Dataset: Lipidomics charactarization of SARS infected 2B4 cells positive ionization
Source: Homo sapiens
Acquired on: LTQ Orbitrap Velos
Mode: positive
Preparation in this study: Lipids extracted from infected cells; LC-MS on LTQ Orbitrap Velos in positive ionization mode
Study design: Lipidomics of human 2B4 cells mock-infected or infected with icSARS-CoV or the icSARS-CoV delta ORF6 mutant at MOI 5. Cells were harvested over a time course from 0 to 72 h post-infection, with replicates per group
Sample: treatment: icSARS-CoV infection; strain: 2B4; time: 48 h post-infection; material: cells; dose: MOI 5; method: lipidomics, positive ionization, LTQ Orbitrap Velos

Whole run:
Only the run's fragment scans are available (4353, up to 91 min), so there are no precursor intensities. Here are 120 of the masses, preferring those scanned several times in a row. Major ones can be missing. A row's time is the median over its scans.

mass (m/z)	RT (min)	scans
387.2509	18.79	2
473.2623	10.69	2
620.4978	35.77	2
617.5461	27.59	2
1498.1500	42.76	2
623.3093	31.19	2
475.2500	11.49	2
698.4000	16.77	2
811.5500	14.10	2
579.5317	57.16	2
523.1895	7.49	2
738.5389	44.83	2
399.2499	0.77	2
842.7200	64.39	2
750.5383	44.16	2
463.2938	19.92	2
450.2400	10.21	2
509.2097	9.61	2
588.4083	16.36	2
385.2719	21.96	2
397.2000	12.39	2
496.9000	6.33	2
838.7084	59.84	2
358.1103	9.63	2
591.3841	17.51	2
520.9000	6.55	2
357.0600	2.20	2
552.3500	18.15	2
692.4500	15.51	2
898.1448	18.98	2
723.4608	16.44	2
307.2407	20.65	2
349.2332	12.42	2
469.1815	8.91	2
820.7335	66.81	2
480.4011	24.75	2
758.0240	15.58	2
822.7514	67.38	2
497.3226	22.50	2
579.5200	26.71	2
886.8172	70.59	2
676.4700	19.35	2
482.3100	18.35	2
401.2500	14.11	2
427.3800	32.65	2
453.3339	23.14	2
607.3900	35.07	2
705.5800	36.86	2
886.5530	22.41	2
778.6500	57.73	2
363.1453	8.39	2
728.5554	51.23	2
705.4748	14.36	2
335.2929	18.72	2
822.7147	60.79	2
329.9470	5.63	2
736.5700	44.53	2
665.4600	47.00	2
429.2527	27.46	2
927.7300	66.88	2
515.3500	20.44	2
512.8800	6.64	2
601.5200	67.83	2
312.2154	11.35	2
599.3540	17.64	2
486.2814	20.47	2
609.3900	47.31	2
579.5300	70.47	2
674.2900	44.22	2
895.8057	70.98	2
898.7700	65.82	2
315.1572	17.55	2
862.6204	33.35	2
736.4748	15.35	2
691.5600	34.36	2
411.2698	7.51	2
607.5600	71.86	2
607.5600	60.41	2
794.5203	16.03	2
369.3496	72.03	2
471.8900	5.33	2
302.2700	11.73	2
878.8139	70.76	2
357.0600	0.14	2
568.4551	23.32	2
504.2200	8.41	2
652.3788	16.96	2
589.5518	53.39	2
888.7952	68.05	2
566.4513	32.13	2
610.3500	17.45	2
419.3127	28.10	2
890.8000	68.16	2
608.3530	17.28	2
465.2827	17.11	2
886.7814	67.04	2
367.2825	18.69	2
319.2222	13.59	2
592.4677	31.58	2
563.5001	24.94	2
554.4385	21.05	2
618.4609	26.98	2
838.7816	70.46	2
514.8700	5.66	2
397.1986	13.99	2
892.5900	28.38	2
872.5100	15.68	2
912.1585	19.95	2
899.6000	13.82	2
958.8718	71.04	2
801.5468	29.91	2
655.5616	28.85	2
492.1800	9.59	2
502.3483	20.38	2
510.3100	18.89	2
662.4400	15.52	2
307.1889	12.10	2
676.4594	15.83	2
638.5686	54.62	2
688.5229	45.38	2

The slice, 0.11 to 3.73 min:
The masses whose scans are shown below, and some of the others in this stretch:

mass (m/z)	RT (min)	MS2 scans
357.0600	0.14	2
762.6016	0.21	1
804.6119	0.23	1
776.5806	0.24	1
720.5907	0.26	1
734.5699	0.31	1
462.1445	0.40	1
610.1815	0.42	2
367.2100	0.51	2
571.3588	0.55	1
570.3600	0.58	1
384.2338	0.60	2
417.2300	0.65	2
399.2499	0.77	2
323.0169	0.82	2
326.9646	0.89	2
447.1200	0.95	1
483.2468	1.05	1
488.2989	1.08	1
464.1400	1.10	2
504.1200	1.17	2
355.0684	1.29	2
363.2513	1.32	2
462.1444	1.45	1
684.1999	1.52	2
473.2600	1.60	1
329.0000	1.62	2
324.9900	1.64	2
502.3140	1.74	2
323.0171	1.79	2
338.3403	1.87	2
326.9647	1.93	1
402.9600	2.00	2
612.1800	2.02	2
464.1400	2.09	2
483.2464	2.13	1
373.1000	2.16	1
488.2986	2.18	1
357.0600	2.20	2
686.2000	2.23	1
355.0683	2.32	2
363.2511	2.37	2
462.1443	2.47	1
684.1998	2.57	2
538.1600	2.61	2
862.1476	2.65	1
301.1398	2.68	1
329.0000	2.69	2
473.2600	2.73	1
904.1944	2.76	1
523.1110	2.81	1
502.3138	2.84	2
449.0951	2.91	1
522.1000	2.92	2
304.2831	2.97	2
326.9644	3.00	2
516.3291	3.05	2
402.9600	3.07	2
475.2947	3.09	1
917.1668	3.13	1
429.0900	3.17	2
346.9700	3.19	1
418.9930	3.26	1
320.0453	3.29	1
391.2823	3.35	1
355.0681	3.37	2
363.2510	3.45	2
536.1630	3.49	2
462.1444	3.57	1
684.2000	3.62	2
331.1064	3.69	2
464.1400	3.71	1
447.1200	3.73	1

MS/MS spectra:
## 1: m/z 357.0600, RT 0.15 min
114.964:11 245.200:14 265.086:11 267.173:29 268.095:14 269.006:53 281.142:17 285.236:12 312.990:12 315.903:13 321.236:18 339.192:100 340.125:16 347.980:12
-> Likely inorganic or metal-containing ion. A better scan would help confirm this.

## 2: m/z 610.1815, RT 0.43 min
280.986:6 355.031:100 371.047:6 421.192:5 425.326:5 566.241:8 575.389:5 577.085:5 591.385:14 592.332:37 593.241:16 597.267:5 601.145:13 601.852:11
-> Likely siloxane background ion. A better scan would help confirm this.

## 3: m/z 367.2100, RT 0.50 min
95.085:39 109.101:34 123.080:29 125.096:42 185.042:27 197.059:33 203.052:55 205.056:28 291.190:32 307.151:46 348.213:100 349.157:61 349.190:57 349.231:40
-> Ion formula probably C20H31O6+. This ion alone may not settle the call.

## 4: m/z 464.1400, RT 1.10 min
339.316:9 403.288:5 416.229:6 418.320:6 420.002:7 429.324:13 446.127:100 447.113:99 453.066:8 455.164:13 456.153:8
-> Mass differences fit NH3 to 447.113.

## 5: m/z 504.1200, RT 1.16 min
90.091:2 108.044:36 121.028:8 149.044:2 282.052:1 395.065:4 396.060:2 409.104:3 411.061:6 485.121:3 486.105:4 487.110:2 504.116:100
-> Ranked ion formulas (unconfirmed): C26H22N3O6S+, score 0.11. Low-mass fragments fit 108.044 C6H6NO+, 90.091 C4H12NO+.

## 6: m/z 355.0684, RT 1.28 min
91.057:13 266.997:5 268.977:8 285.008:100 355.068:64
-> Likely siloxane background ion.

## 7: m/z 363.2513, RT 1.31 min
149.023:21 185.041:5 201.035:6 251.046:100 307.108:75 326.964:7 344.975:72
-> Ion formula probably C22H35O4+. Much of the strong signal is not assigned to this ion.

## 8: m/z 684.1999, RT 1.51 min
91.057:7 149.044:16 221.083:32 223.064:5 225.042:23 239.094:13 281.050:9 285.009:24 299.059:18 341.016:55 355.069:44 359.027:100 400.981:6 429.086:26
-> Likely siloxane background ion.

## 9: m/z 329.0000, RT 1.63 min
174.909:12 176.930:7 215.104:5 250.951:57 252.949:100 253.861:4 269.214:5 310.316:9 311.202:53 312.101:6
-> Likely inorganic or metal-containing ion. A better scan would help confirm this.

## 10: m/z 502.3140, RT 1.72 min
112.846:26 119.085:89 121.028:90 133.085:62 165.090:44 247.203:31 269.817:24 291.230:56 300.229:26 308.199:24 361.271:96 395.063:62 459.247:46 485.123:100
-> Ion formula probably C29H44NO6+. A better scan would help confirm this.
Annotated peaks: 119.085 = C9H11+ | 121.028 = C7H5O2+ | 165.090 = C10H13O2+ | 291.230 = C19H31O2+ | 308.199 = C21H26NO+ | 361.271 = C23H37O3+

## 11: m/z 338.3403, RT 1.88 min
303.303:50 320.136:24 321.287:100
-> Ion formula C22H44NO+; adduct and structure open. A better scan would help confirm this. Much of the strong signal is not assigned to this ion.

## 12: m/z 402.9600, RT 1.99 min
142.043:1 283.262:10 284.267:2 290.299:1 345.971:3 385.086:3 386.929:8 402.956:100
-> Likely inorganic or metal-containing ion. A better scan would help confirm this.

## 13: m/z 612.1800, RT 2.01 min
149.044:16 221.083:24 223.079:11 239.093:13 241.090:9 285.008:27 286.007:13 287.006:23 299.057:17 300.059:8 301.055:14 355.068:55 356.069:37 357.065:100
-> Likely siloxane background ion. A better scan would help confirm this.

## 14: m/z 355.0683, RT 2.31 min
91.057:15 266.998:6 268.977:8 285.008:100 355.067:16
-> Likely siloxane background ion.

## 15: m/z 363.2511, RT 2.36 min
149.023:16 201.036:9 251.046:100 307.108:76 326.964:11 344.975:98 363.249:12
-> Ion formula probably C22H35O4+. Much of the strong signal is not assigned to this ion.

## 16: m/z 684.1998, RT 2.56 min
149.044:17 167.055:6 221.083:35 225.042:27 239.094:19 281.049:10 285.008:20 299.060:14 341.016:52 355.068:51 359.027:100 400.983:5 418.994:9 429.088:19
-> Likely siloxane background ion.

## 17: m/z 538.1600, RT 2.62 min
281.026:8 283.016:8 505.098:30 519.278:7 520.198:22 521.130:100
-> Not annotated.

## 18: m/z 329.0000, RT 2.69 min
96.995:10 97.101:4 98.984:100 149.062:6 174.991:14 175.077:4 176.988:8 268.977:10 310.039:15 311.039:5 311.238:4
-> Tentatively sultiame, NS(=O)(=O)c1ccc(N2CCCCS2(=O)=O)cc1 or a related isomer (C10H14N2O4S2, [M+K]+).
Ranked candidates for C10H14N2O4S2 [M+K]+: sultiame, NS(=O)(=O)c1ccc(N2CCCCS2(=O)=O)cc1 0.43 | none of these 0.57
Annotated peaks: 96.995 = CH5O3S+ | 97.101 = C7H13+ | 98.984 = C2H4KO2+ | 149.062 = C6H13O2S+ | 176.988 = C6H6KN2S+

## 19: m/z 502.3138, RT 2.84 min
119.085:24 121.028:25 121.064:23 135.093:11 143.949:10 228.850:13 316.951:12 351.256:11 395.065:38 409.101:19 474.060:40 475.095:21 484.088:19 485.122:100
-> Ion formula probably C29H44NO6+. A better scan would help confirm this.

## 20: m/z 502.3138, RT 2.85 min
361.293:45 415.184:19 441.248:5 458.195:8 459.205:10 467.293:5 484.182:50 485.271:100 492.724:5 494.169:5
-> Ion formula probably C29H44NO6+. A better scan would help confirm this. Much of the strong signal is not assigned to this ion.

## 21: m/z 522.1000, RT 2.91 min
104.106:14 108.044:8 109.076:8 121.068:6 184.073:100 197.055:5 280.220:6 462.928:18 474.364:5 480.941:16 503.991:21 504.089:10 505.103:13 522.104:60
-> Low-mass fragments fit 109.076 C6H9N2+, 108.044 C6H6NO+, 104.106 C5H14NO+.

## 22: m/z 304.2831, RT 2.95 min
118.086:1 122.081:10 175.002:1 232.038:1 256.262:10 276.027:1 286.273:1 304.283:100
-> Tentatively N,N-bis(2-hydroxyethyl)tridecan-1-amine oxide, CCCCCCCCCCCCC[N+]([O-])(CCO)CCO or a related isomer (C17H37NO3, [M+H]+). Class: Organonitrogen compounds.
Annotated peaks: 118.086 = C5H12NO2+ | 122.081 = C4H12NO3+ | 256.262 = C16H34NO+ | 286.273 = C17H36NO2+ | 304.283 = precursor

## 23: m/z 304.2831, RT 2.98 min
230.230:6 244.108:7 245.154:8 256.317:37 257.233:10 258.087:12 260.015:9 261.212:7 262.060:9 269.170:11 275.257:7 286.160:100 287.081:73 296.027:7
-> Ion formula probably C17H38NO3+. Much of the strong signal is not assigned to this ion.

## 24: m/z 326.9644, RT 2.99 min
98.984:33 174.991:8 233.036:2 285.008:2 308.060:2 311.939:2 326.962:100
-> Ranked ion formulas (unconfirmed): C8H9O10P2+, score 0.08.

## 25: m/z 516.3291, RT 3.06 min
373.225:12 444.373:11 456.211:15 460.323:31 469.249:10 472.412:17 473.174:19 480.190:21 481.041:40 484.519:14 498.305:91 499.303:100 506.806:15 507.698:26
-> Ion formula probably C30H46NO6+. Much of the strong signal is not assigned to this ion.

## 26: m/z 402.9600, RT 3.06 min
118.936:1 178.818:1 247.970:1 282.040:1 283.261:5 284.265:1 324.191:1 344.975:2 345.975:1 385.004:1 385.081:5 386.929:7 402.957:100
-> Likely inorganic or metal-containing ion. A better scan would help confirm this.

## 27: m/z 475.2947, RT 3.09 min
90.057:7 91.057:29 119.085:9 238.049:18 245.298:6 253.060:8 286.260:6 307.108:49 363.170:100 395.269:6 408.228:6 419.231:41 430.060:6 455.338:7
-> Ion formula probably C28H44O4P+.
Ranked candidates for C28H43O4P [M+H]+: CC(C)(C)CC(C)(C)c1ccc(OP(=O)(O)Oc2ccc(C(C)(C)CC(C)(C)C)cc2)cc1 0.11 | bis(2,4-ditert-butylphenyl) hydrogen phosphate, CC(C)(C)c1ccc(OP(=O)(O)Oc2ccc(C(C)(C)C)cc2C(C)(C)C)c(C(C)(C)C)c1 0.10 | none of these 0.79
Annotated peaks: 119.085 = C9H11+ | 307.108 = C16H20O4P+ | 363.170 = C20H28O4P+ | 395.269 = C23H40O3P+ | 419.231 = C24H36O4P+

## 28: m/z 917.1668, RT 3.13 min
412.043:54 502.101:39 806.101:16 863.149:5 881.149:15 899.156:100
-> Mass differences fit H2O to 899.156, 2 H2O to 881.149.

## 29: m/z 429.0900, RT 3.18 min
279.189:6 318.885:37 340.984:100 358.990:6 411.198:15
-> Likely inorganic or metal-containing ion.

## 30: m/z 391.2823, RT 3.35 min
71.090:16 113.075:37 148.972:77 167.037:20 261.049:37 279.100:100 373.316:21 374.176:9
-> Ion formula probably C24H39O4+. A better scan would help confirm this. Much of the strong signal is not assigned to this ion.

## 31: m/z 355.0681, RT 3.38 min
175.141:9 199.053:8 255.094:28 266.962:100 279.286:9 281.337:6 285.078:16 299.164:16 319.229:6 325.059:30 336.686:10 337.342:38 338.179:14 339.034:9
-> Likely siloxane background ion. A better scan would help confirm this.

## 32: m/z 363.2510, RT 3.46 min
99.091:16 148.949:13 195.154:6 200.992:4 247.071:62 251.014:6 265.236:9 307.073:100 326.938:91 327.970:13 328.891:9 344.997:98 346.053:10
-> Ion formula probably C22H35O4+. A better scan would help confirm this. Much of the strong signal is not assigned to this ion.

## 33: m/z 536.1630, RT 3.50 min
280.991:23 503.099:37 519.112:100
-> Likely siloxane background ion. A better scan would help confirm this.

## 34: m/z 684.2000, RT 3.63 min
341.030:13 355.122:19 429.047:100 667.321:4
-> Likely siloxane background ion. A better scan would help confirm this.

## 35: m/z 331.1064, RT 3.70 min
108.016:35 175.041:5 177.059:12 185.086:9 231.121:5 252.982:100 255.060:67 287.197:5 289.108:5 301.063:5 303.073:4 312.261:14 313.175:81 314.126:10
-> Ion formula probably C20H15N2O3+. A better scan would help confirm this. Much of the strong signal is not assigned to this ion.

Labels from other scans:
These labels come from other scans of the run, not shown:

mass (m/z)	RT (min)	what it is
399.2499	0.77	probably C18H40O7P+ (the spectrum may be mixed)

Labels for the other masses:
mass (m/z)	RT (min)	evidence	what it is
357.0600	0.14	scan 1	probably an inorganic or metal-containing ion
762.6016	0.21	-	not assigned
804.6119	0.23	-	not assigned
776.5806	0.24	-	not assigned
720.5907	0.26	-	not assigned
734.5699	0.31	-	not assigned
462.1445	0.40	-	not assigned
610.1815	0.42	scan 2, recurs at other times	probably a siloxane background ion (perhaps background, or a peak's tail)
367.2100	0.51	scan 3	tentatively C20H31O6+
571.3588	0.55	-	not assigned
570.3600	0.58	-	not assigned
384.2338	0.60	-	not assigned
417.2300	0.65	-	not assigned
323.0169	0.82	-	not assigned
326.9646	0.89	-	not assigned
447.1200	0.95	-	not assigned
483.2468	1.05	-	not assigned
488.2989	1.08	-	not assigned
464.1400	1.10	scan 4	not assigned
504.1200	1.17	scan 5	not assigned
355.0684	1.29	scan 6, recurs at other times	probably a siloxane background ion (perhaps background, or a peak's tail)
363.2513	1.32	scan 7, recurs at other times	tentatively C22H35O4+ (the spectrum may be mixed) (perhaps background, or a peak's tail)
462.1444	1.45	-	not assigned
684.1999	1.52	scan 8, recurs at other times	probably a siloxane background ion (perhaps background, or a peak's tail)
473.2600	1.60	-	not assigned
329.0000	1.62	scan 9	probably an inorganic or metal-containing ion
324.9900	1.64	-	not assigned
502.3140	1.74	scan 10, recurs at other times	tentatively C29H44NO6+ (perhaps background, or a peak's tail)
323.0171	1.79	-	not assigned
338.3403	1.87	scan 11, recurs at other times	probably C22H44NO+ (the spectrum may be mixed) (perhaps background, or a peak's tail)
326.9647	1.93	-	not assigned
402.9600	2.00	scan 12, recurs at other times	probably an inorganic or metal-containing ion (perhaps background, or a peak's tail)
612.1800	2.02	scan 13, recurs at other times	probably a siloxane background ion (perhaps background, or a peak's tail)
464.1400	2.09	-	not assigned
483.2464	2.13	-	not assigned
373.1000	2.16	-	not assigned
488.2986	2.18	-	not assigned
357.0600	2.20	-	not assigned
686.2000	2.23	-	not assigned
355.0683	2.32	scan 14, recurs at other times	probably a siloxane background ion (perhaps background, or a peak's tail)
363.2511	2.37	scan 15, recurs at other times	tentatively C22H35O4+ (the spectrum may be mixed) (perhaps background, or a peak's tail)
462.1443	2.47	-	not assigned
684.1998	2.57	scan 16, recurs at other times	probably a siloxane background ion (perhaps background, or a peak's tail)
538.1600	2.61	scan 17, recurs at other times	not assigned (perhaps background, or a peak's tail)
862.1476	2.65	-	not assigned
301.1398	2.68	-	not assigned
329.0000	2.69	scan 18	tentatively sultiame or an isomer, C10H14N2O4S2 [M+K]+
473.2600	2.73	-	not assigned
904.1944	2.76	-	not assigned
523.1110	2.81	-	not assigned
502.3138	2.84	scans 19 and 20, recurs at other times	tentatively C29H44NO6+ (perhaps background, or a peak's tail)
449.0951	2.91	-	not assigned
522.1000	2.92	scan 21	not assigned
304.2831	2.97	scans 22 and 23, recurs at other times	tentatively N,N-bis(2-hydroxyethyl)tridecan-1-amine oxide or an isomer, C17H37NO3 [M+H]+, usually a lab contaminant (perhaps background, or a peak's tail)
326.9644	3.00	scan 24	not assigned
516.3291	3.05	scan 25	tentatively C30H46NO6+ (the spectrum may be mixed)
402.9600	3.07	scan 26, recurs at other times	probably an inorganic or metal-containing ion (perhaps background, or a peak's tail)
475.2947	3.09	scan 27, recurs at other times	tentatively C28H44O4P+ (perhaps background, or a peak's tail)
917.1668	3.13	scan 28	not assigned
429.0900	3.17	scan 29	probably an inorganic or metal-containing ion
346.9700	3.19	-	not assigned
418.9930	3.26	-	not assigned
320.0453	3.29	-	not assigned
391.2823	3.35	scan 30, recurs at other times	tentatively C24H39O4+ (the spectrum may be mixed) (perhaps background, or a peak's tail)
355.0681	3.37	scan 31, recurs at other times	probably a siloxane background ion (perhaps background, or a peak's tail)
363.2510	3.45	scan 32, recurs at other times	tentatively C22H35O4+ (the spectrum may be mixed) (perhaps background, or a peak's tail)
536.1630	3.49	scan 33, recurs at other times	probably a siloxane background ion (perhaps background, or a peak's tail)
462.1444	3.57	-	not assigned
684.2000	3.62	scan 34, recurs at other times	probably a siloxane background ion (perhaps background, or a peak's tail)
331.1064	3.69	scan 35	tentatively C20H15N2O3+ (the spectrum may be mixed)
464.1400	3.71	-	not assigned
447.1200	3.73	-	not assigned